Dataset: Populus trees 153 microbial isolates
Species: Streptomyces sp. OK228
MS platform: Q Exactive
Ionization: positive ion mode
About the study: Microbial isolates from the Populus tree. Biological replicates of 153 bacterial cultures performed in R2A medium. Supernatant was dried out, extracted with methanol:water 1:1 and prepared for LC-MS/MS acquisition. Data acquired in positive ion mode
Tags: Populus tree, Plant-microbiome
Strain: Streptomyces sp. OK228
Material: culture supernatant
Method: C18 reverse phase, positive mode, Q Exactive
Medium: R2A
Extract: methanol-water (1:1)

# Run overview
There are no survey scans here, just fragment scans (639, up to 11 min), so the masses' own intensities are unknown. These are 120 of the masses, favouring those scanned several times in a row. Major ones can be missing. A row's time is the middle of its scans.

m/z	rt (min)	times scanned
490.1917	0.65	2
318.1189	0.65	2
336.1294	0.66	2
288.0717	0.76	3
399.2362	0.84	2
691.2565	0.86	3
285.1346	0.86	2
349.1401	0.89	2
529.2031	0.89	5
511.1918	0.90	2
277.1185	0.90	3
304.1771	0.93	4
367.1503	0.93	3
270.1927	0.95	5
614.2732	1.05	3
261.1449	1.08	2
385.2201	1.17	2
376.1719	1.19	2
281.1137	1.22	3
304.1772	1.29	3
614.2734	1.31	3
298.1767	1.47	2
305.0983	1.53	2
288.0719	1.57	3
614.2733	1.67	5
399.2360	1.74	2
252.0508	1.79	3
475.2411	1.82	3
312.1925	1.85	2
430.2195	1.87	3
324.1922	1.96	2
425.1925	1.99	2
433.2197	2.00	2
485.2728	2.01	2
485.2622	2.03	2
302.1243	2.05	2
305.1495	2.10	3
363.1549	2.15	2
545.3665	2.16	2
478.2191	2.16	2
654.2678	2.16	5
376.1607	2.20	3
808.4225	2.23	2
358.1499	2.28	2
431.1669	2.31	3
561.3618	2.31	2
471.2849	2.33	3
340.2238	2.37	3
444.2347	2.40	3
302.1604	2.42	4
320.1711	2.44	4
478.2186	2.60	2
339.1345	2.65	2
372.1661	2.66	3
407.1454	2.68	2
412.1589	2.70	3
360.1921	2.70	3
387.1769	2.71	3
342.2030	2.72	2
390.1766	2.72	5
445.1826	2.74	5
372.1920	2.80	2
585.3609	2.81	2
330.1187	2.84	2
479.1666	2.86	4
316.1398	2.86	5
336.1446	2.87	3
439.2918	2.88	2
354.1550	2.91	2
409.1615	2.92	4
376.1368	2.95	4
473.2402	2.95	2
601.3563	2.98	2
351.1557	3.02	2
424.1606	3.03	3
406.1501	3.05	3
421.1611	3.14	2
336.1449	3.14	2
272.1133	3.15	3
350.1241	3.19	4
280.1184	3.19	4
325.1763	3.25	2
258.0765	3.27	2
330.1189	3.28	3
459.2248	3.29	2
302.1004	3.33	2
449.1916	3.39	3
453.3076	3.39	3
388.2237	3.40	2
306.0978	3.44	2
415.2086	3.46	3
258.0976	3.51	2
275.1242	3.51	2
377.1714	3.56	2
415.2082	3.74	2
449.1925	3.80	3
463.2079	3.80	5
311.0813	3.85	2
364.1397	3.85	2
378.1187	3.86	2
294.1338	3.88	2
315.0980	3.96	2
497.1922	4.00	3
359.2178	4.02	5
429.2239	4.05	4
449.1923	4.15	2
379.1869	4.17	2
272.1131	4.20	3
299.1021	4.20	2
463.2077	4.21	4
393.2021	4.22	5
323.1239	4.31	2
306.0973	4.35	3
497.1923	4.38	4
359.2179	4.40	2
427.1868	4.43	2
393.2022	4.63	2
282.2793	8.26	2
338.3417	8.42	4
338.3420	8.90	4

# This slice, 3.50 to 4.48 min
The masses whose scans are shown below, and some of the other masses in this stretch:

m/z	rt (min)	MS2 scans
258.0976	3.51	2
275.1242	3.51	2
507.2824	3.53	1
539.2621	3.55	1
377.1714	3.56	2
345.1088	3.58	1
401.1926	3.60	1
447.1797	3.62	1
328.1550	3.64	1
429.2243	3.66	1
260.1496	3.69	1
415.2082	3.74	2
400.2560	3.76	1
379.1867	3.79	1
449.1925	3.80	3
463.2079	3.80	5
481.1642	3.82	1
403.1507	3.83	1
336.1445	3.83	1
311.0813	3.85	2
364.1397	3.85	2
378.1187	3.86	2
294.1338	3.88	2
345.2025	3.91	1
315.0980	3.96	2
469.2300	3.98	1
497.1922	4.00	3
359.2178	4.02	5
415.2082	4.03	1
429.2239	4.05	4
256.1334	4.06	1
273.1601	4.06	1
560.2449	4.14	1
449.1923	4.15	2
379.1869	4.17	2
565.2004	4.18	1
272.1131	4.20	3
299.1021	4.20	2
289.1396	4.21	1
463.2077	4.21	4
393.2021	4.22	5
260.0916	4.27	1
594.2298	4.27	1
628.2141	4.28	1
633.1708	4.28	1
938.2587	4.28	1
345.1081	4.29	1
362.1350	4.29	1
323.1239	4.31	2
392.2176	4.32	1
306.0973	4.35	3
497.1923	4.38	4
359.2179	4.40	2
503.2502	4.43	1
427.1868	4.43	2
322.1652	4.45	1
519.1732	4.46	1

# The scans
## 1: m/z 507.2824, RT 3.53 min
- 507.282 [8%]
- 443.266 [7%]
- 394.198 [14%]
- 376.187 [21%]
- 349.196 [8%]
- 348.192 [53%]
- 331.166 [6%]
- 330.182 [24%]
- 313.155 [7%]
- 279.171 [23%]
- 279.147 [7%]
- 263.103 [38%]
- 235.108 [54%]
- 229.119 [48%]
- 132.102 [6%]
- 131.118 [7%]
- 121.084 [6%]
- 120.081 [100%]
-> Ion C25H39N4O7+, likely [M+H]+ of C25H38N4O7; structure open. Estimated probability 1.00. Likely class: Polypeptides.
Peak assignments: 507.282: C25H39N4O7+ precursor; 443.266: C24H35N4O4+ loss of CH2O2 + H2O; 394.198: C19H28N3O6+ loss of C6H11NO; 376.187: C19H26N3O5+ loss of C6H13NO2; 348.192: C18H26N3O4+ loss of C7H13NO3; 331.166: C18H23N2O4+ loss of C7H16N2O3; 330.182: C18H24N3O3+ loss of C7H15NO4; 313.155: C18H21N2O3+ loss of C7H18N2O4; 279.171: C15H23N2O3+; 263.103: C13H15N2O4+; 235.108: C12H15N2O3+; 229.119: C10H17N2O4+; 132.102: C6H14NO2+; 131.118: C6H15N2O+; 120.081: C8H10N+

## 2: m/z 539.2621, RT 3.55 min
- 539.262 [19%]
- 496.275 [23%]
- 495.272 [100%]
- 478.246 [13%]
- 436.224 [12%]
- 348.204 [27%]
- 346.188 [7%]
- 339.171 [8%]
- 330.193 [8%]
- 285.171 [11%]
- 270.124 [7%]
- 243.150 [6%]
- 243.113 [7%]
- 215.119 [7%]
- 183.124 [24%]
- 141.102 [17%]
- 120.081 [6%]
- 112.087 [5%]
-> Ion C27H35N6O6+, likely [M+H]+ of C27H34N6O6; structure open. Estimated probability 0.95. Likely class: Carboxylic acids and derivatives.
Peak assignments: 539.262: C27H35N6O6+ precursor; 495.272: C26H35N6O4+ loss of CO2; 478.246: C26H32N5O4+ loss of CH3NO2; 436.224: C25H30N3O4+ loss of C2H5N3O2; 348.204: C17H26N5O3+ loss of C10H9NO3; 346.188: C17H24N5O3+ loss of C10H11NO3; 339.171: C20H23N2O3+; 330.193: C17H24N5O2+; 285.171: C16H21N4O+; 270.124: C15H16N3O2+; 243.150: C15H19N2O+; 243.113: C14H15N2O2+; 215.119: C13H15N2O+; 183.124: C8H15N4O+; 141.102: C7H13N2O+; 120.081: C8H10N+; 112.087: C5H10N3+

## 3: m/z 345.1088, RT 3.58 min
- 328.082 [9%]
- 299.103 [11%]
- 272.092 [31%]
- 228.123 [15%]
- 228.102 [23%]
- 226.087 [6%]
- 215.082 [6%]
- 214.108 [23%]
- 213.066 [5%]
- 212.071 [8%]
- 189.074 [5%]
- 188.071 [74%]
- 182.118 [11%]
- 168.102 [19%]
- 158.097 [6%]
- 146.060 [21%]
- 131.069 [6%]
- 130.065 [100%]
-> Ion C17H17N2O6+, likely [M+H]+ of C17H16N2O6; structure open. Estimated probability 0.97.
Peak assignments: 328.082: C17H14NO6+ loss of NH3; 299.103: C16H15N2O4+ loss of CH2O2; 272.092: C15H14NO4+ loss of C2H3NO2; 228.102: C14H14NO2+ loss of C3H3NO4; 226.087: C14H12NO2+ loss of C3H5NO4; 215.082: C12H11N2O2+ loss of C5H6O4; 213.066: C12H9N2O2+ loss of C5H8O4; 212.071: C13H10NO2+ loss of C4H7NO4; 188.071: C11H10NO2+ loss of C6H7NO4; 158.097: C11H12N+ loss of C6H5NO6; 146.060: C9H8NO+ loss of C8H9NO5; 130.065: C9H8N+

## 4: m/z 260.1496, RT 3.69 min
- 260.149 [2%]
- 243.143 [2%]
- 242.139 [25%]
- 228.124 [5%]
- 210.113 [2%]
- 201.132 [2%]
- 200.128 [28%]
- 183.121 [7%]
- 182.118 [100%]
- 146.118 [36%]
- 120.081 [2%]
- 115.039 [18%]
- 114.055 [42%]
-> Ion C12H22NO5+, likely [M+H]+ of C12H21NO5; structure open. Estimated probability 1.00. Likely class: Carboxylic acids and derivatives.
Peak assignments: 260.149: C12H22NO5+ precursor; 242.139: C12H20NO4+ loss of H2O; 228.124: C11H18NO4+ loss of CH4O; 200.128: C10H18NO3+ loss of C2H4O2; 182.118: C10H16NO2+ loss of C2H6O3; 146.118: C7H16NO2+ loss of C5H6O3; 115.039: C5H7O3+ loss of C7H15NO2; 114.055: C5H8NO2+ loss of C7H14O3
Possible structures for C12H21NO5 [M+H]+ (probability): CCC(C)C(NC(=O)CCCC(=O)O)C(=O)OC (0.29); COC(=O)C(CC(C)C)NC(=O)CCCC(=O)O (0.11); none of these (0.60)

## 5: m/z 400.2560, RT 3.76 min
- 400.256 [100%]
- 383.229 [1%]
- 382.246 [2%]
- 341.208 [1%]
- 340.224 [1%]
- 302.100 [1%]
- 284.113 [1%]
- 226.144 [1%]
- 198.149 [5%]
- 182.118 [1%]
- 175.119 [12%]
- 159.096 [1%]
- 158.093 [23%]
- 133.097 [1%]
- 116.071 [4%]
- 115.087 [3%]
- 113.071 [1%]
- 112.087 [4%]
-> Ion C18H34N5O5+, likely [M+H]+ of C18H33N5O5; structure open. Estimated probability 0.97. Likely class: Carboxylic acids and derivatives.
Peak assignments: 400.256: C18H34N5O5+ precursor; 382.246: C18H32N5O4+ loss of H2O; 341.208: C17H29N2O5+ loss of CH5N3; 340.224: C17H30N3O4+ loss of CH4N2O; 226.144: C12H20NO3+ loss of C6H14N4O2; 198.149: C11H20NO2+; 175.119: C6H15N4O2+; 158.093: C6H12N3O2+; 116.071: C5H10NO2+; 115.087: C5H11N2O+; 112.087: C5H10N3+

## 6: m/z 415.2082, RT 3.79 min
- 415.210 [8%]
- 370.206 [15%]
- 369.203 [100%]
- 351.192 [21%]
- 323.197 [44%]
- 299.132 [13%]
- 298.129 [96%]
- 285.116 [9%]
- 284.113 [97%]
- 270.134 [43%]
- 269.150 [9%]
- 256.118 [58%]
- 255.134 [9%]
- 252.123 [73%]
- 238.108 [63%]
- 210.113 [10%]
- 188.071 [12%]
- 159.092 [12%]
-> Ion C19H31N2O8+, likely [M+H]+ of C19H30N2O8; structure open. Estimated probability 0.86.
Peak assignments: 415.210: C19H31N2O8+ precursor; 369.203: C18H29N2O6+ loss of CH2O2; 351.192: C18H27N2O5+ loss of CH2O2 + H2O; 323.197: C17H27N2O4+ loss of C2H4O4; 298.129: C14H20NO6+ loss of C5H11NO2; 284.113: C13H18NO6+ loss of C6H13NO2; 270.134: C13H20NO5+ loss of C6H11NO3; 269.150: C13H21N2O4+ loss of C6H10O4; 256.118: C12H18NO5+ loss of C7H13NO3; 255.134: C12H19N2O4+ loss of C7H12O4; 252.123: C13H18NO4+ loss of C6H13NO4; 238.108: C12H16NO4+ loss of C7H15NO4; 210.113: C11H16NO3+; 188.071: C11H10NO2+; 159.092: C10H11N2+

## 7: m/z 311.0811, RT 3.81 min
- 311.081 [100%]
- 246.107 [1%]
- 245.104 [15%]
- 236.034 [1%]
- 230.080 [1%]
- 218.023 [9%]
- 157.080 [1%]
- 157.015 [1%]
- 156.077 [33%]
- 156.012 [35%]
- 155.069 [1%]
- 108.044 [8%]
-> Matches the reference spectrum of Sulfadimethoxine. Formula C12H14N4O4S, ion [M+H]+, structure c1(S(=O)(=O)Nc2cc(OC)nc(OC)n2)ccc(N)cc1. Compound class: Benzenoids / Benzene and substituted derivatives.
Peak assignments: 311.081: C12H15N4O4S+ precursor; 245.104: C12H13N4O2+ loss of H2O2S; 218.023: C6H8N3O4S+ (piece *S(=O)(=O)Nc1cc(OC)nc(OC)n1); 156.077: C6H10N3O2+ (piece *Nc1cc(OC)nc(OC)n1); 156.012: C6H6NO2S+ (piece *S(=O)(=O)c1ccc(N)cc1); 108.044: C6H6NO+

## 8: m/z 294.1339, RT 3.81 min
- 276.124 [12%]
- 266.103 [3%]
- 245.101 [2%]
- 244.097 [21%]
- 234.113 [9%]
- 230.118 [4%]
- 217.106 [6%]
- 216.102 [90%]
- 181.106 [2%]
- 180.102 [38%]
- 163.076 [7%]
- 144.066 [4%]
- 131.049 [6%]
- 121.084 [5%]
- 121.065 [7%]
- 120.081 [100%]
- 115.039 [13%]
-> Ion C15H20NO5+, likely [M+H]+ of C15H19NO5; structure open. Estimated probability 1.00. Likely class: Carboxylic acids and derivatives.
Peak assignments: 276.124: C15H18NO4+ loss of H2O; 244.097: C14H14NO3+; 234.113: C13H16NO3+ loss of C2H4O2; 216.102: C13H14NO2+ loss of C2H6O3; 180.102: C10H14NO2+ loss of C5H6O3; 163.076: C10H11O2+ loss of C5H9NO3; 144.066: C6H10NO3+ loss of C9H10O2; 131.049: C9H7O+ loss of C6H13NO4; 121.065: C8H9O+ loss of C7H11NO4; 120.081: C8H10N+ loss of C7H10O5; 115.039: C5H7O3+ loss of C10H13NO2
Possible structures for C15H19NO5 [M+H]+ (probability): COC(=O)C(Cc1ccccc1)NC(=O)CC(C)C(=O)O (0.06); COC(=O)C(Cc1ccccc1)NC(=O)CCCC(=O)O (0.05); COC(=O)C(Cc1ccccc1)NC(=O)C(C)CC(=O)O (0.05); none of these (0.84)

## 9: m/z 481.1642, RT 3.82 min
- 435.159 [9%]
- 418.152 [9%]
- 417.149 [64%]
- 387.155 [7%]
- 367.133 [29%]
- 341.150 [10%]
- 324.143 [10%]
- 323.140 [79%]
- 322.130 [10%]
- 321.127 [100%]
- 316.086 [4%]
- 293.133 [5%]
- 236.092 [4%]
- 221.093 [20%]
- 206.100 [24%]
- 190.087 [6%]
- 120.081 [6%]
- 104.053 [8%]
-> Ion C22H29N2O8S+, likely [M+H]+ of C22H28N2O8S; structure open. Estimated probability 0.94.
Peak assignments: 435.159: C21H27N2O6S+ loss of CH2O2; 417.149: C21H25N2O5S+ loss of CH2O2 + H2O; 387.155: C20H23N2O6+ loss of C2H6O2S; 367.133: C17H23N2O5S+ loss of C5H6O3; 341.150: C19H21N2O4+ loss of C3H8O4S; 323.140: C19H19N2O3+; 321.127: C16H21N2O3S+ loss of C6H8O5; 293.133: C15H21N2O2S+ loss of C7H8O6; 221.093: C11H13N2O3+; 206.100: C12H16NS+; 190.087: C11H12NO2+; 120.081: C8H10N+; 104.053: C4H10NS+

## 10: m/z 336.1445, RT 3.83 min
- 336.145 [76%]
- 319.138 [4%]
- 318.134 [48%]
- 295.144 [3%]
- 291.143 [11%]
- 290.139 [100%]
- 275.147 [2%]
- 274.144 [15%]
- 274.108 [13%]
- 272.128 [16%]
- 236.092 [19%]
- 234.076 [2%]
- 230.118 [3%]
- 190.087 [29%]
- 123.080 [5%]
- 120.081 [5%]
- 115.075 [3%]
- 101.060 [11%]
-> Ion C17H22NO6+, likely [M+H]+ of C17H21NO6; structure open. Estimated probability 0.96.
Peak assignments: 336.145: C17H22NO6+ precursor; 318.134: C17H20NO5+ loss of H2O; 290.139: C16H20NO4+ loss of CH2O2; 274.144: C16H20NO3+ loss of CH2O3; 274.108: C15H16NO4+ loss of C2H6O2; 272.128: C16H18NO3+ loss of CH2O2 + H2O; 236.092: C12H14NO4+ loss of C5H8O2; 190.087: C11H12NO2+ loss of C6H10O4; 123.080: C8H11O+; 120.081: C8H10N+; 101.060: C5H9O2+

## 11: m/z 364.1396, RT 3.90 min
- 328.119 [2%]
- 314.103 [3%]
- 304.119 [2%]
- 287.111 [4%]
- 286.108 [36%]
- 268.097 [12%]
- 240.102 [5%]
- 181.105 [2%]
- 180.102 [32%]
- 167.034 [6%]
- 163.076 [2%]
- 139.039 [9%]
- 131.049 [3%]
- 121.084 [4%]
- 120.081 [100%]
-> Ion C18H22NO7+, likely [M+H]+ of C18H21NO7; structure open. Estimated probability 0.95. Likely class: Carboxylic acids and derivatives.
Peak assignments: 286.108: C16H16NO4+ loss of C2H6O3; 268.097: C16H14NO3+; 240.102: C15H14NO2+ loss of C3H8O5; 180.102: C10H14NO2+ loss of C8H8O5; 167.034: C8H7O4+ loss of C10H15NO3; 139.039: C7H7O3+; 120.081: C8H10N+

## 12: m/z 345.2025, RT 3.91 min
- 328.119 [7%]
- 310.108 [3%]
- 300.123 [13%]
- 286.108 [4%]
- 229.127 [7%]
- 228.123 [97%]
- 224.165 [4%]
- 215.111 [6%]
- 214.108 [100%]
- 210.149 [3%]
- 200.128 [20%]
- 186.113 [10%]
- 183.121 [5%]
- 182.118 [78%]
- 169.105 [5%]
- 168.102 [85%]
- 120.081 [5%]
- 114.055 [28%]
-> Ion C16H29N2O6+, likely [M+H]+ of C16H28N2O6; structure open. Estimated probability 1.00. Likely class: Carboxylic acids and derivatives.
Peak assignments: 228.123: C11H18NO4+ loss of C5H11NO2; 224.165: C13H22NO2+ loss of C3H7NO4; 214.108: C10H16NO4+ loss of C6H13NO2; 200.128: C10H18NO3+ loss of C6H11NO3; 186.113: C9H16NO3+ loss of C7H13NO3; 182.118: C10H16NO2+ loss of C6H13NO4; 168.102: C9H14NO2+ loss of C7H15NO4; 120.081: C8H10N+; 114.055: C5H8NO2+

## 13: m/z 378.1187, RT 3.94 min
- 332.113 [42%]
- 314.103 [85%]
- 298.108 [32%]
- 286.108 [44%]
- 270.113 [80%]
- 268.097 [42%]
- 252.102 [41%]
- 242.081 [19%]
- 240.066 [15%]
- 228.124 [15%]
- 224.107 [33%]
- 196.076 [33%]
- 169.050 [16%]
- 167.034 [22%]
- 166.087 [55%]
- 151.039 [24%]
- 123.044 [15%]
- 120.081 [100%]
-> The ion is C18H20NO8+. Estimated probability 1.00. Likely class: Carboxylic acids and derivatives.
Peak assignments: 332.113: C17H18NO6+ loss of CH2O2; 314.103: C17H16NO5+ loss of CH2O2 + H2O; 298.108: C17H16NO4+ loss of CH4O4; 286.108: C16H16NO4+ loss of C2H4O4; 270.113: C16H16NO3+ loss of C2H4O5; 268.097: C16H14NO3+ loss of C2H6O5; 252.102: C16H14NO2+ loss of C2H6O6; 242.081: C14H12NO3+ loss of C4H8O5; 240.066: C14H10NO3+ loss of C4H10O5; 224.107: C15H14NO+ loss of C3H6O7; 196.076: C13H10NO+ loss of C5H10O7; 169.050: C8H9O4+; 167.034: C8H7O4+; 166.087: C9H12NO2+; 151.039: C8H7O3+; 123.044: C7H7O2+; 120.081: C8H10N+

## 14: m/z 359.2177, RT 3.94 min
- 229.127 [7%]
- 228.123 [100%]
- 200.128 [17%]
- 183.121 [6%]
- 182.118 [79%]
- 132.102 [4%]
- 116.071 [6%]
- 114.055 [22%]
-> Ion C17H31N2O6+, likely [M+H]+ of C17H30N2O6; structure open. Estimated probability 0.98. Likely class: Carboxylic acids and derivatives.
Peak assignments: 228.123: C11H18NO4+ loss of C6H13NO2; 200.128: C10H18NO3+ loss of C7H13NO3; 182.118: C10H16NO2+ loss of C7H15NO4; 132.102: C6H14NO2+; 116.071: C5H10NO2+; 114.055: C5H8NO2+

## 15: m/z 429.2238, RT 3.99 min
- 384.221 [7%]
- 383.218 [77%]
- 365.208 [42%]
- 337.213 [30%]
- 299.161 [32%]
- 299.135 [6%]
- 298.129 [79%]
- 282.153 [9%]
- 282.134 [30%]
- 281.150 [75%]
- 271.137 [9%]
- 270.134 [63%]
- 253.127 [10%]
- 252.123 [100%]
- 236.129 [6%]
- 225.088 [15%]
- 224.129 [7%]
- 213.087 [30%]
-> Ion C20H33N2O8+, likely [M+H]+ of C20H32N2O8; structure open. Estimated probability 0.95. Likely class: Carboxylic acids and derivatives.
Peak assignments: 383.218: C19H31N2O6+ loss of CH2O2; 365.208: C19H29N2O5+ loss of CH2O2 + H2O; 337.213: C18H29N2O4+ loss of C2H4O4; 299.161: C14H23N2O5+ loss of C6H10O3; 298.129: C14H20NO6+ loss of C6H13NO2; 282.134: C14H20NO5+ loss of C6H13NO3; 281.150: C14H21N2O4+ loss of C6H12O4; 270.134: C13H20NO5+ loss of C7H13NO3; 252.123: C13H18NO4+ loss of C7H15NO4; 236.129: C13H18NO3+ loss of C7H15NO5; 225.088: C10H13N2O4+; 224.129: C12H18NO3+; 213.087: C9H13N2O4+

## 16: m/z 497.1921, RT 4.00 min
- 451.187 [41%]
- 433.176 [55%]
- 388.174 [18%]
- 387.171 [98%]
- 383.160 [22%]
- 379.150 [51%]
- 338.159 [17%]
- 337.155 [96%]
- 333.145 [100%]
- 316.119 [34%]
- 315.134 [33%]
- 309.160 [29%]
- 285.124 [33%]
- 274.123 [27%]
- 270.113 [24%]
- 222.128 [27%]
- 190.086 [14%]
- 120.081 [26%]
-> The ion is C26H29N2O8+. Estimated probability 0.97. Likely class: Carboxylic acids and derivatives.
Peak assignments: 451.187: C25H27N2O6+ loss of CH2O2; 433.176: C25H25N2O5+ loss of CH2O2 + H2O; 387.171: C24H23N2O3+ loss of C2H6O5; 383.160: C21H23N2O5+ loss of C5H6O3; 379.150: C18H23N2O7+ loss of C8H6O; 337.155: C20H21N2O3+ loss of C6H8O5; 333.145: C17H21N2O5+ loss of C9H8O3; 316.119: C17H18NO5+ loss of C9H11NO3; 315.134: C17H19N2O4+ loss of C9H10O4; 309.160: C19H21N2O2+ loss of C7H8O6; 285.124: C16H17N2O3+; 274.123: C19H16NO+; 270.113: C16H16NO3+; 222.128: C16H16N+; 190.086: C11H12NO2+; 120.081: C8H10N+

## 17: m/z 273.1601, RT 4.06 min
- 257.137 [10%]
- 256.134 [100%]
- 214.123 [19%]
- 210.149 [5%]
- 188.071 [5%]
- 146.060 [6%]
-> Level 3: related to the [M+H]+ ion of Tryptophan butyl ester, CCCCOC(=O)C(N)Cc1c[nH]c2ccccc12, with +C (+12.0000 Da). So [M+H]+ of C16H20N2O2. The formula is firmer than the structure.
Peak assignments: 256.134: C16H18NO2+ loss of NH3; 214.123: C14H16NO+ loss of C2H5NO; 188.071: C11H10NO2+ loss of C5H11N; 146.060: C9H8NO+ loss of C7H13NO

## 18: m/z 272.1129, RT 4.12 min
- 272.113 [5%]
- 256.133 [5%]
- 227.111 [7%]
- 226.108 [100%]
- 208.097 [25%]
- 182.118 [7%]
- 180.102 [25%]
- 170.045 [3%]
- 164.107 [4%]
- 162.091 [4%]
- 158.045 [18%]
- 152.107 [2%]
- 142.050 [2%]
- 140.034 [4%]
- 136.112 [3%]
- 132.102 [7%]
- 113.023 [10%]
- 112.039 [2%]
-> The ion is C12H18NO6+. Estimated probability 1.00. Likely class: Carboxylic acids and derivatives.
Peak assignments: 272.113: C12H18NO6+ precursor; 226.108: C11H16NO4+ loss of CH2O2; 208.097: C11H14NO3+ loss of CH2O2 + H2O; 182.118: C10H16NO2+ loss of C2H2O4; 180.102: C10H14NO2+ loss of C2H4O4; 164.107: C10H14NO+ loss of C2H4O5; 162.091: C10H12NO+ loss of C2H6O5; 158.045: C6H8NO4+ loss of C6H10O2; 132.102: C6H14NO2+ loss of C6H4O4; 113.023: C5H5O3+ loss of C7H13NO3

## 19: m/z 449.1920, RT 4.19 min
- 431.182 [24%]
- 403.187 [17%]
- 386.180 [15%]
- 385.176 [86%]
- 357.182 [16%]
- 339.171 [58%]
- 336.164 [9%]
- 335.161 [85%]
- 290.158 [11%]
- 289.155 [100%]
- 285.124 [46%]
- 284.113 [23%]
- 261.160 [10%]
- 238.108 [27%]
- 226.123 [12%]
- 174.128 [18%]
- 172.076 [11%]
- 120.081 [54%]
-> Ion C22H29N2O8+, likely [M+H]+ of C22H28N2O8; structure open. Estimated probability 0.99.
Peak assignments: 431.182: C22H27N2O7+ loss of H2O; 403.187: C21H27N2O6+ loss of CH2O2; 385.176: C21H25N2O5+ loss of CH2O2 + H2O; 357.182: C20H25N2O4+ loss of C2H4O4; 339.171: C20H23N2O3+ loss of C2H6O5; 335.161: C17H23N2O5+ loss of C5H6O3; 289.155: C16H21N2O3+ loss of C6H8O5; 285.124: C16H17N2O3+ loss of C6H12O5; 284.113: C13H18NO6+ loss of C9H11NO2; 261.160: C15H21N2O2+ loss of C7H8O6; 238.108: C12H16NO4+; 226.123: C15H16NO+; 174.128: C12H16N+; 172.076: C11H10NO+; 120.081: C8H10N+

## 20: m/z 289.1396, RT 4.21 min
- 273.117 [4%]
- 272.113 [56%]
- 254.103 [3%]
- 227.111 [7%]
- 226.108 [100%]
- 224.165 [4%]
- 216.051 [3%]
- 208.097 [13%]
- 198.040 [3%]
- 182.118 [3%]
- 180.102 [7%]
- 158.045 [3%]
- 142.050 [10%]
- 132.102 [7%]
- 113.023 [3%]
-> The ion is C12H21N2O6+. Estimated probability 1.00. Likely class: Carboxylic acids and derivatives.
Peak assignments: 272.113: C12H18NO6+ loss of NH3; 226.108: C11H16NO4+ loss of CH5NO2; 208.097: C11H14NO3+; 180.102: C10H14NO2+ loss of C2H7NO4; 142.050: C6H8NO3+ loss of C6H13NO3; 132.102: C6H14NO2+ loss of C6H7NO4

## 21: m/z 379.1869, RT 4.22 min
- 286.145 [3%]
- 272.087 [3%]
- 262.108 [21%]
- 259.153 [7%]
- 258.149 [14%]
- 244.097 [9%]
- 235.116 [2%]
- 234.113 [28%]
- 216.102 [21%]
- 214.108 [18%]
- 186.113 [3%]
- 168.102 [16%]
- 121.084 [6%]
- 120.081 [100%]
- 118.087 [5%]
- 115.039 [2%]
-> Ion C19H27N2O6+, likely [M+H]+ of C19H26N2O6; structure open. Estimated probability 1.00. Likely class: Carboxylic acids and derivatives.
Peak assignments: 262.108: C14H16NO4+ loss of C5H11NO2; 258.149: C16H20NO2+ loss of C3H7NO4; 244.097: C14H14NO3+ loss of C5H13NO3; 234.113: C13H16NO3+ loss of C6H11NO3; 216.102: C13H14NO2+ loss of C6H13NO4; 214.108: C10H16NO4+ loss of C9H11NO2; 168.102: C9H14NO2+; 120.081: C8H10N+; 118.087: C5H12NO2+

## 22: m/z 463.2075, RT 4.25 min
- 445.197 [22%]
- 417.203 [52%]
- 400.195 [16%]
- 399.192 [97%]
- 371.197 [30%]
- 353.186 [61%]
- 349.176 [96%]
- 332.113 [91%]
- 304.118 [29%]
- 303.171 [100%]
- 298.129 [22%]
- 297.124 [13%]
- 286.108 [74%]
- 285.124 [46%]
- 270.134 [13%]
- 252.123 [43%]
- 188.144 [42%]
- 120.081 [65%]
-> Ion C23H31N2O8+, likely [M+H]+ of C23H30N2O8; structure open. Estimated probability 0.98. Likely class: Carboxylic acids and derivatives.
Peak assignments: 445.197: C23H29N2O7+ loss of H2O; 417.203: C22H29N2O6+ loss of CH2O2; 399.192: C22H27N2O5+ loss of CH2O2 + H2O; 371.197: C21H27N2O4+ loss of C2H4O4; 353.186: C21H25N2O3+ loss of C2H6O5; 349.176: C18H25N2O5+ loss of C5H6O3; 332.113: C17H18NO6+ loss of C6H13NO2; 304.118: C16H18NO5+ loss of C7H13NO3; 303.171: C17H23N2O3+ loss of C6H8O5; 298.129: C14H20NO6+ loss of C9H11NO2; 297.124: C17H17N2O3+ loss of C6H14O5; 286.108: C16H16NO4+ loss of C7H15NO4; 285.124: C16H17N2O3+ loss of C7H14O5; 270.134: C13H20NO5+ loss of C10H11NO3; 252.123: C13H18NO4+; 188.144: C13H18N+; 120.081: C8H10N+

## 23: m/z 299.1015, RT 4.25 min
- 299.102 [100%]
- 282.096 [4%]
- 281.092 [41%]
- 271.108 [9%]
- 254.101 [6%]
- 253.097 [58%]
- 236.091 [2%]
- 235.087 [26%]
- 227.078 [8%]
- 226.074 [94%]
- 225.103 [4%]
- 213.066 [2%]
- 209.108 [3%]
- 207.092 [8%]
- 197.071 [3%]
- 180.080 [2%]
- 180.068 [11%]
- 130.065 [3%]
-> Ion C16H15N2O4+, likely [M+H]+ of C16H14N2O4; structure open. Estimated probability 0.99. Likely class: Harmala alkaloids.
Peak assignments: 299.102: C16H15N2O4+ precursor; 281.092: C16H13N2O3+ loss of H2O; 271.108: C15H15N2O3+ loss of CO; 253.097: C15H13N2O2+ loss of CH2O2; 235.087: C15H11N2O+ loss of CH2O2 + H2O; 226.074: C13H10N2O2+•; 225.103: C14H13N2O+ loss of C2H2O3; 207.092: C14H11N2+ loss of C2H4O4; 180.068: C12H8N2+•
Possible structures for C16H14N2O4 [M+H]+ (probability): CC(Cc1nc(C(=O)O)cc2c1[nH]c1ccccc12)C(=O)O (in silico) (0.15); O=C(O)CCCc1nc(C(=O)O)cc2c1[nH]c1ccccc12 (in silico) (0.03); none of these (0.82)

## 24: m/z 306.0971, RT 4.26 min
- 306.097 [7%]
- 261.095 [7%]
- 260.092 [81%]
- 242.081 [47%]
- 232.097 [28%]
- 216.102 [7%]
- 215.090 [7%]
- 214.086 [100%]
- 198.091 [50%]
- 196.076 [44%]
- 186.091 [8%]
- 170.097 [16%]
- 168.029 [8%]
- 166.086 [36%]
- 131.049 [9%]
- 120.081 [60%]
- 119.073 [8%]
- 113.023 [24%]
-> The ion is C15H16NO6+. Estimated probability 1.00. Likely class: Carboxylic acids and derivatives.
Peak assignments: 306.097: C15H16NO6+ precursor; 260.092: C14H14NO4+ loss of CH2O2; 242.081: C14H12NO3+ loss of CH2O2 + H2O; 232.097: C13H14NO3+ loss of C2H2O3; 216.102: C13H14NO2+ loss of C2H2O4; 214.086: C13H12NO2+ loss of C2H4O4; 198.091: C13H12NO+ loss of C2H4O5; 196.076: C13H10NO+ loss of C2H6O5; 186.091: C12H12NO+ loss of C3H4O5; 170.097: C12H12N+ loss of C3H4O6; 168.029: C7H6NO4+ loss of C8H10O2; 166.086: C9H12NO2+ loss of C6H4O4; 131.049: C9H7O+ loss of C6H9NO5; 120.081: C8H10N+ loss of C7H6O6; 113.023: C5H5O3+ loss of C10H11NO3

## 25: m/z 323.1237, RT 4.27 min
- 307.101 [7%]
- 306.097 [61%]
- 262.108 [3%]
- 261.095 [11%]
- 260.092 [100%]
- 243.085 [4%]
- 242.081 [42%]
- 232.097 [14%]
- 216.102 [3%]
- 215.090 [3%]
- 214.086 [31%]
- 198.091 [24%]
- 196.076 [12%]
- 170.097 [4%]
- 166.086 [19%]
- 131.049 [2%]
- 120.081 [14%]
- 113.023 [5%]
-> The ion is C15H19N2O6+. Estimated probability 1.00. Likely class: Carboxylic acids and derivatives.
Peak assignments: 306.097: C15H16NO6+ loss of NH3; 260.092: C14H14NO4+ loss of CH5NO2; 242.081: C14H12NO3+; 232.097: C13H14NO3+ loss of C2H5NO3; 214.086: C13H12NO2+ loss of C2H7NO4; 198.091: C13H12NO+ loss of C2H7NO5; 196.076: C13H10NO+; 170.097: C12H12N+ loss of C3H7NO6; 166.086: C9H12NO2+ loss of C6H7NO4; 120.081: C8H10N+; 113.023: C5H5O3+

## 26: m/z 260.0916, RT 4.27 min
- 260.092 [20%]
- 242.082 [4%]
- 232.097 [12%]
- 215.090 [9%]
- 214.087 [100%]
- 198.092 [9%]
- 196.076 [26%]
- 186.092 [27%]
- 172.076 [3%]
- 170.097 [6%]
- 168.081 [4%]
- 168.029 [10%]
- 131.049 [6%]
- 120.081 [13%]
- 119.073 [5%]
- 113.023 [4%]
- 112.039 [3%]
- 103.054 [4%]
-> The ion is C14H14NO4+. Estimated probability 1.00. Likely class: Carboxylic acids and derivatives.
Peak assignments: 260.092: C14H14NO4+ precursor; 242.082: C14H12NO3+ loss of H2O; 232.097: C13H14NO3+ loss of CO; 214.087: C13H12NO2+ loss of CH2O2; 198.092: C13H12NO+ loss of CH2O3; 196.076: C13H10NO+ loss of CH2O2 + H2O; 186.092: C12H12NO+ loss of C2H2O3; 170.097: C12H12N+ loss of C2H2O4; 168.029: C7H6NO4+ loss of C7H8; 131.049: C9H7O+ loss of C5H7NO3; 120.081: C8H10N+ loss of C6H4O4; 113.023: C5H5O3+ loss of C9H9NO; 103.054: C8H7+ loss of C6H7NO4

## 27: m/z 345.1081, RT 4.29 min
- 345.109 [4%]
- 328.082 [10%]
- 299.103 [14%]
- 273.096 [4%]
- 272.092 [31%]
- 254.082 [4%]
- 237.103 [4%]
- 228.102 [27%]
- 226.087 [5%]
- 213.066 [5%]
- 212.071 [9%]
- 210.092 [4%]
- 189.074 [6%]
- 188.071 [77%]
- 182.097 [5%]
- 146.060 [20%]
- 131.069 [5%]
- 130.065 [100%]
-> The ion is C17H17N2O6+. Estimated probability 1.00.
Peak assignments: 345.109: C17H17N2O6+ precursor; 328.082: C17H14NO6+ loss of NH3; 299.103: C16H15N2O4+ loss of CH2O2; 272.092: C15H14NO4+ loss of C2H3NO2; 228.102: C14H14NO2+ loss of C3H3NO4; 226.087: C14H12NO2+ loss of C3H5NO4; 213.066: C12H9N2O2+ loss of C5H8O4; 212.071: C13H10NO2+ loss of C4H7NO4; 210.092: C14H12NO+ loss of C3H5NO5; 188.071: C11H10NO2+ loss of C6H7NO4; 182.097: C13H12N+ loss of C4H5NO6; 146.060: C9H8NO+ loss of C8H9NO5; 130.065: C9H8N+

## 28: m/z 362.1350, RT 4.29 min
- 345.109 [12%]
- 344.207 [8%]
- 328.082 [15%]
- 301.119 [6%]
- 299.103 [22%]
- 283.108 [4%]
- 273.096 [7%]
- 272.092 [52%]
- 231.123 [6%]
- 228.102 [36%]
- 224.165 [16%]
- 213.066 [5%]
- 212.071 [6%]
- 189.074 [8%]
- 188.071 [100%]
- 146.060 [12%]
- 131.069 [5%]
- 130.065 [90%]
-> The ion is C17H20N3O6+. Estimated probability 0.99.
Peak assignments: 345.109: C17H17N2O6+ loss of NH3; 301.119: C16H17N2O4+ loss of CH3NO2; 299.103: C16H15N2O4+ loss of CH5NO2; 283.108: C16H15N2O3+ loss of CH5NO3; 272.092: C15H14NO4+ loss of C2H6N2O2; 228.102: C14H14NO2+ loss of C3H6N2O4; 213.066: C12H9N2O2+ loss of C5H11NO4; 212.071: C13H10NO2+ loss of C4H10N2O4; 188.071: C11H10NO2+ loss of C6H10N2O4; 146.060: C9H8NO+; 130.065: C9H8N+

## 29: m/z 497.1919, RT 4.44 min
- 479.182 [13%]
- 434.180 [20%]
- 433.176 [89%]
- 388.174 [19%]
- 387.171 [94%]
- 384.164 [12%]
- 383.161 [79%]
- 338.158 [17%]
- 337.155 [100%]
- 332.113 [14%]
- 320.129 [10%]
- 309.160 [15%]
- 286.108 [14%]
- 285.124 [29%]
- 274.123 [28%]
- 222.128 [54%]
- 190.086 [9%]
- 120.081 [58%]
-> The ion is C26H29N2O8+. Estimated probability 0.97. Likely class: Carboxylic acids and derivatives.
Peak assignments: 479.182: C26H27N2O7+ loss of H2O; 433.176: C25H25N2O5+ loss of CH2O2 + H2O; 387.171: C24H23N2O3+ loss of C2H6O5; 383.161: C21H23N2O5+ loss of C5H6O3; 337.155: C20H21N2O3+ loss of C6H8O5; 332.113: C17H18NO6+ loss of C9H11NO2; 320.129: C20H18NO3+ loss of C6H11NO5; 309.160: C19H21N2O2+ loss of C7H8O6; 286.108: C16H16NO4+; 285.124: C16H17N2O3+; 274.123: C19H16NO+; 222.128: C16H16N+; 190.086: C11H12NO2+; 120.081: C8H10N+

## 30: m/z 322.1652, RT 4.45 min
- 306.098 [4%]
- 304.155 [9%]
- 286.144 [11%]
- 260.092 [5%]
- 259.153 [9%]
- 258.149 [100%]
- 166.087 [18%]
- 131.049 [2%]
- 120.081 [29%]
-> Ion C17H24NO5+, likely [M+H]+ of C17H23NO5; structure open. Estimated probability 0.99. Likely class: Carboxylic acids and derivatives.
Peak assignments: 304.155: C17H22NO4+ loss of H2O; 286.144: C17H20NO3+ loss of 2 H2O; 260.092: C14H14NO4+; 258.149: C16H20NO2+ loss of CH2O2 + H2O; 166.087: C9H12NO2+ loss of C8H12O3; 120.081: C8H10N+

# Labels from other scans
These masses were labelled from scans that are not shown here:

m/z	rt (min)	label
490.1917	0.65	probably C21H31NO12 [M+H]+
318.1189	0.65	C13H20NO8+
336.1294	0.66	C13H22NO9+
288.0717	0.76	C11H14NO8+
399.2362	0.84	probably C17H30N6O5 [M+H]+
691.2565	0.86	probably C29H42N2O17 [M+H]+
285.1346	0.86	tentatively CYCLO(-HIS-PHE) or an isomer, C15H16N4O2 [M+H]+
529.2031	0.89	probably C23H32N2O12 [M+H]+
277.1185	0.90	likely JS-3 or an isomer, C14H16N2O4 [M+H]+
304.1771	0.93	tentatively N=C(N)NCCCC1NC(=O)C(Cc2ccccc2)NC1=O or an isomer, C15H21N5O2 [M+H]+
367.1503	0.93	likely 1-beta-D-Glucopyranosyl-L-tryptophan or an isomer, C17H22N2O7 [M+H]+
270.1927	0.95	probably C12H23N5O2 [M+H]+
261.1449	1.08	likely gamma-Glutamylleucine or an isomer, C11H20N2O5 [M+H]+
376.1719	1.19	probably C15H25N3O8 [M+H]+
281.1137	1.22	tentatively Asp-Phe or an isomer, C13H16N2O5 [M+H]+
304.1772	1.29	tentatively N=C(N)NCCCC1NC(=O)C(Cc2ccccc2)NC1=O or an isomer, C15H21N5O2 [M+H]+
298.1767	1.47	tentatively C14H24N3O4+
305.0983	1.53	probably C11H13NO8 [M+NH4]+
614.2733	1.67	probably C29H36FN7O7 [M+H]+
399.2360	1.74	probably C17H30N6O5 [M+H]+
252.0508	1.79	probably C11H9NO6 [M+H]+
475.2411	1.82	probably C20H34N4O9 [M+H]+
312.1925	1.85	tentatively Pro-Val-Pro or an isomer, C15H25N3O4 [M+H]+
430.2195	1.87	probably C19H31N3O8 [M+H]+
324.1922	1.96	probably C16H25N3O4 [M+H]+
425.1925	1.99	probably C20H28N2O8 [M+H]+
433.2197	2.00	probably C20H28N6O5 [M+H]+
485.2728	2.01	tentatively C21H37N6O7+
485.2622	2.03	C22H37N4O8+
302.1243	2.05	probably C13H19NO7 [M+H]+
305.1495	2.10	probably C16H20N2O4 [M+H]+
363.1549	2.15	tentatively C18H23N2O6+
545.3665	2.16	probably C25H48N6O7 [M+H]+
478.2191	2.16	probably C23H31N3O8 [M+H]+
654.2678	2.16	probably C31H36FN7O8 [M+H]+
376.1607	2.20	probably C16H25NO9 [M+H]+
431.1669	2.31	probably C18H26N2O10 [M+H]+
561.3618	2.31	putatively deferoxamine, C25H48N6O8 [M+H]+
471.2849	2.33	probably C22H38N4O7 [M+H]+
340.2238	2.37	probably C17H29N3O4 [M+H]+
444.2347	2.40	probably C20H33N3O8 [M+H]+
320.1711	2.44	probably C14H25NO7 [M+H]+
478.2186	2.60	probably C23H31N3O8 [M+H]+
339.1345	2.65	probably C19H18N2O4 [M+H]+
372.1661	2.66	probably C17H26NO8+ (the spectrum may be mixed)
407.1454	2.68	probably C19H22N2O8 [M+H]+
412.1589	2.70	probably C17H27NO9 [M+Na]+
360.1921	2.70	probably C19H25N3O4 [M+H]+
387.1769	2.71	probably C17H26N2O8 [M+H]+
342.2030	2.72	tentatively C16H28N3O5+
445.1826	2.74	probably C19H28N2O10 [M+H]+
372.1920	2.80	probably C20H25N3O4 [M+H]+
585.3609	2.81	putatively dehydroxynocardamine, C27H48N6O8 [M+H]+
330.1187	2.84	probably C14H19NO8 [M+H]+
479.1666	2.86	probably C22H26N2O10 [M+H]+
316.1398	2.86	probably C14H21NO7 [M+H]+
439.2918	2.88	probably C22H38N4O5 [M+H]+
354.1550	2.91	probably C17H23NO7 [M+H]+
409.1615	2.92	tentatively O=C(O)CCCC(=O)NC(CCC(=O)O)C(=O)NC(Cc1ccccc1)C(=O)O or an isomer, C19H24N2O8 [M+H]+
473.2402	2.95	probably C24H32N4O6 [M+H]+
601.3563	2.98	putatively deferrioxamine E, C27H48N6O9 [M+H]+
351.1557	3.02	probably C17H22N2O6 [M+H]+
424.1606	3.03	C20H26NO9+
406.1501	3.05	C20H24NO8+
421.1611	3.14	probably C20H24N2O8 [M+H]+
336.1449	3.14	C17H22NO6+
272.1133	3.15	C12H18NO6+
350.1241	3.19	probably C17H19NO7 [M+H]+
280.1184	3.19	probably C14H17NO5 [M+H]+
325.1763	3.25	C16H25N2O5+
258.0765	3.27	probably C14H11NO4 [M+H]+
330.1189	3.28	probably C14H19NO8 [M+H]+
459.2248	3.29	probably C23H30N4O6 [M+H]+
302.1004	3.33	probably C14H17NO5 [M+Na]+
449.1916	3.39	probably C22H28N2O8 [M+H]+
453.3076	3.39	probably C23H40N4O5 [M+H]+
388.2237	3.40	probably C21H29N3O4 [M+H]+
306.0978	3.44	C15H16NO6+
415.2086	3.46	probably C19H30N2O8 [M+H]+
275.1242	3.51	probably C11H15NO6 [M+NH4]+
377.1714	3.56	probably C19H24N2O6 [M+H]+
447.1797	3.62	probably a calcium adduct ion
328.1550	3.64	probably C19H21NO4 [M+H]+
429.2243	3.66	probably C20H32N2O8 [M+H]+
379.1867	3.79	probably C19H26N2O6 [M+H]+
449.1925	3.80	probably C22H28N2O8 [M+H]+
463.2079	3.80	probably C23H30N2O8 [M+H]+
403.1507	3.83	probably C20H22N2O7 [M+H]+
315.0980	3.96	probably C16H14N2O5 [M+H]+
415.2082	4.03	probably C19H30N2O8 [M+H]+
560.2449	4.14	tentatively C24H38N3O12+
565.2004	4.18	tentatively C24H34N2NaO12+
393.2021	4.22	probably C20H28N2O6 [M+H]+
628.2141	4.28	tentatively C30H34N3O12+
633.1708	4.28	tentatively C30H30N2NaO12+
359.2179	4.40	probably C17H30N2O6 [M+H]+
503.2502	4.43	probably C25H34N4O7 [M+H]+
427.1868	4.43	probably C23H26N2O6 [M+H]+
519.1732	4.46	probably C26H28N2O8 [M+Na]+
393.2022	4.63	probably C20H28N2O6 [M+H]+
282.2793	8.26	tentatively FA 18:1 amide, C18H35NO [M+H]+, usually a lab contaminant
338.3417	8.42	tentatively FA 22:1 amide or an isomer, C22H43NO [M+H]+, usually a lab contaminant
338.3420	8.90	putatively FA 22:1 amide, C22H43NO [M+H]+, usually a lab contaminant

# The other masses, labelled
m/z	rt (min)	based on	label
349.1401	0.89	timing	probably [M+H-H2O]+ of the molecule that gives 367.1503 (likely 1-beta-D-Glucopyranosyl-L-tryptophan or an isomer)
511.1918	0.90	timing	probably [M+H-H2O]+ of the molecule that gives 529.2031 (C23H32N2O12)
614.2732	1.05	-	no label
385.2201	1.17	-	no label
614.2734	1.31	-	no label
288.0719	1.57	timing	probably [M+H]+ of the molecule that gives 305.0983 (C11H13NO8)
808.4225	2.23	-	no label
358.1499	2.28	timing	probably [M+H-H2O]+ of the molecule that gives 376.1607 (C16H25NO9)
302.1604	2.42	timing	probably [M+H-H2O]+ of the molecule that gives 320.1711 (C14H25NO7)
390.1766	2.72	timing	probably [M+H]+ of the molecule that gives 412.1589 (C17H27NO9)
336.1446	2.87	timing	probably [M+H-H2O]+ of the molecule that gives 354.1550 (C17H23NO7)
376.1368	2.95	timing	probably [M+Na]+ of the molecule that gives 354.1550 (C17H23NO7)
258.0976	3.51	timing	probably [M+H]+ of the molecule that gives 275.1242 (C11H15NO6)
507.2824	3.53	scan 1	probably C25H38N4O7 [M+H]+
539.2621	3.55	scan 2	probably C27H34N6O6 [M+H]+
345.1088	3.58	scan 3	probably C17H16N2O6 [M+H]+
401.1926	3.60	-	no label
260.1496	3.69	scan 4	probably C12H21NO5 [M+H]+
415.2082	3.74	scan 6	probably C19H30N2O8 [M+H]+
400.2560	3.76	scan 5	probably C18H33N5O5 [M+H]+
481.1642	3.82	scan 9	probably C22H28N2O8S [M+H]+
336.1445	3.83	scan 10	probably C17H21NO6 [M+H]+
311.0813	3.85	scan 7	putatively Sulfadimethoxine, C12H14N4O4S [M+H]+, often an added standard
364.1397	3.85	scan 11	probably C18H21NO7 [M+H]+
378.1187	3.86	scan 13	C18H20NO8+
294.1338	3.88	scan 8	probably C15H19NO5 [M+H]+
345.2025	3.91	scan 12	probably C16H28N2O6 [M+H]+
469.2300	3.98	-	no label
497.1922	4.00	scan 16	C26H29N2O8+
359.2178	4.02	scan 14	probably C17H30N2O6 [M+H]+
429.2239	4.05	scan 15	probably C20H32N2O8 [M+H]+
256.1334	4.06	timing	probably [M+H-NH3]+ of the molecule that gives 273.1601 (C16H20N2O2)
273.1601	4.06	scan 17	probably C16H20N2O2 [M+H]+
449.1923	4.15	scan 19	probably C22H28N2O8 [M+H]+
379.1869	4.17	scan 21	probably C19H26N2O6 [M+H]+
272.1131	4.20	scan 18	C12H18NO6+
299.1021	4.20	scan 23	probably C16H14N2O4 [M+H]+
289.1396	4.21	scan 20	C12H21N2O6+
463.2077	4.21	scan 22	probably C23H30N2O8 [M+H]+
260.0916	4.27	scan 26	C14H14NO4+
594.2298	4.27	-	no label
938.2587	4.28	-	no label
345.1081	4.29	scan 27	C17H17N2O6+
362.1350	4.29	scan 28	C17H20N3O6+
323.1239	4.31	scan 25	C15H19N2O6+
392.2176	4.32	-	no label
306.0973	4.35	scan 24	C15H16NO6+
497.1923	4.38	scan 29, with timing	probably [M+H]+ of the molecule that gives 519.1732 (C26H28N2O8)
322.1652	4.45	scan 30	probably C17H23NO5 [M+H]+

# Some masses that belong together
- At 0.89 min, 2 masses probably come from one molecule, C23H32N2O12: 529.2031 [M+H]+ and 511.1918 [M+H-H2O]+.
- At 0.93 min, 2 masses probably come from one molecule, likely 1-beta-D-Glucopyranosyl-L-tryptophan or an isomer (C17H22N2O7): 367.1503 [M+H]+ and 349.1401 [M+H-H2O]+.
- At 1.53 min, 2 masses probably come from one molecule, C11H13NO8: 305.0983 [M+NH4]+ and 288.0719 [M+H]+.
- At 2.20 min, 2 masses probably come from one molecule, C16H25NO9: 376.1607 [M+H]+ and 358.1499 [M+H-H2O]+.
- At 2.44 min, 2 masses probably come from one molecule, C14H25NO7: 320.1711 [M+H]+ and 302.1604 [M+H-H2O]+.
- At 2.70 min, 2 masses probably come from one molecule, C17H27NO9: 412.1589 [M+Na]+ and 390.1766 [M+H]+.
- At 2.91 min, 3 masses probably come from one molecule, C17H23NO7: 354.1550 [M+H]+, 376.1368 [M+Na]+ and 336.1446 [M+H-H2O]+.
- At 3.51 min, 2 masses probably come from one molecule, C11H15NO6: 275.1242 [M+NH4]+ and 258.0976 [M+H]+.
- At 4.06 min, 2 masses probably come from one molecule, C16H20N2O2: 273.1601 [M+H]+ and 256.1334 [M+H-NH3]+.
- At 4.46 min, 2 masses probably come from one molecule, C26H28N2O8: 519.1732 [M+Na]+ and 497.1923 [M+H]+.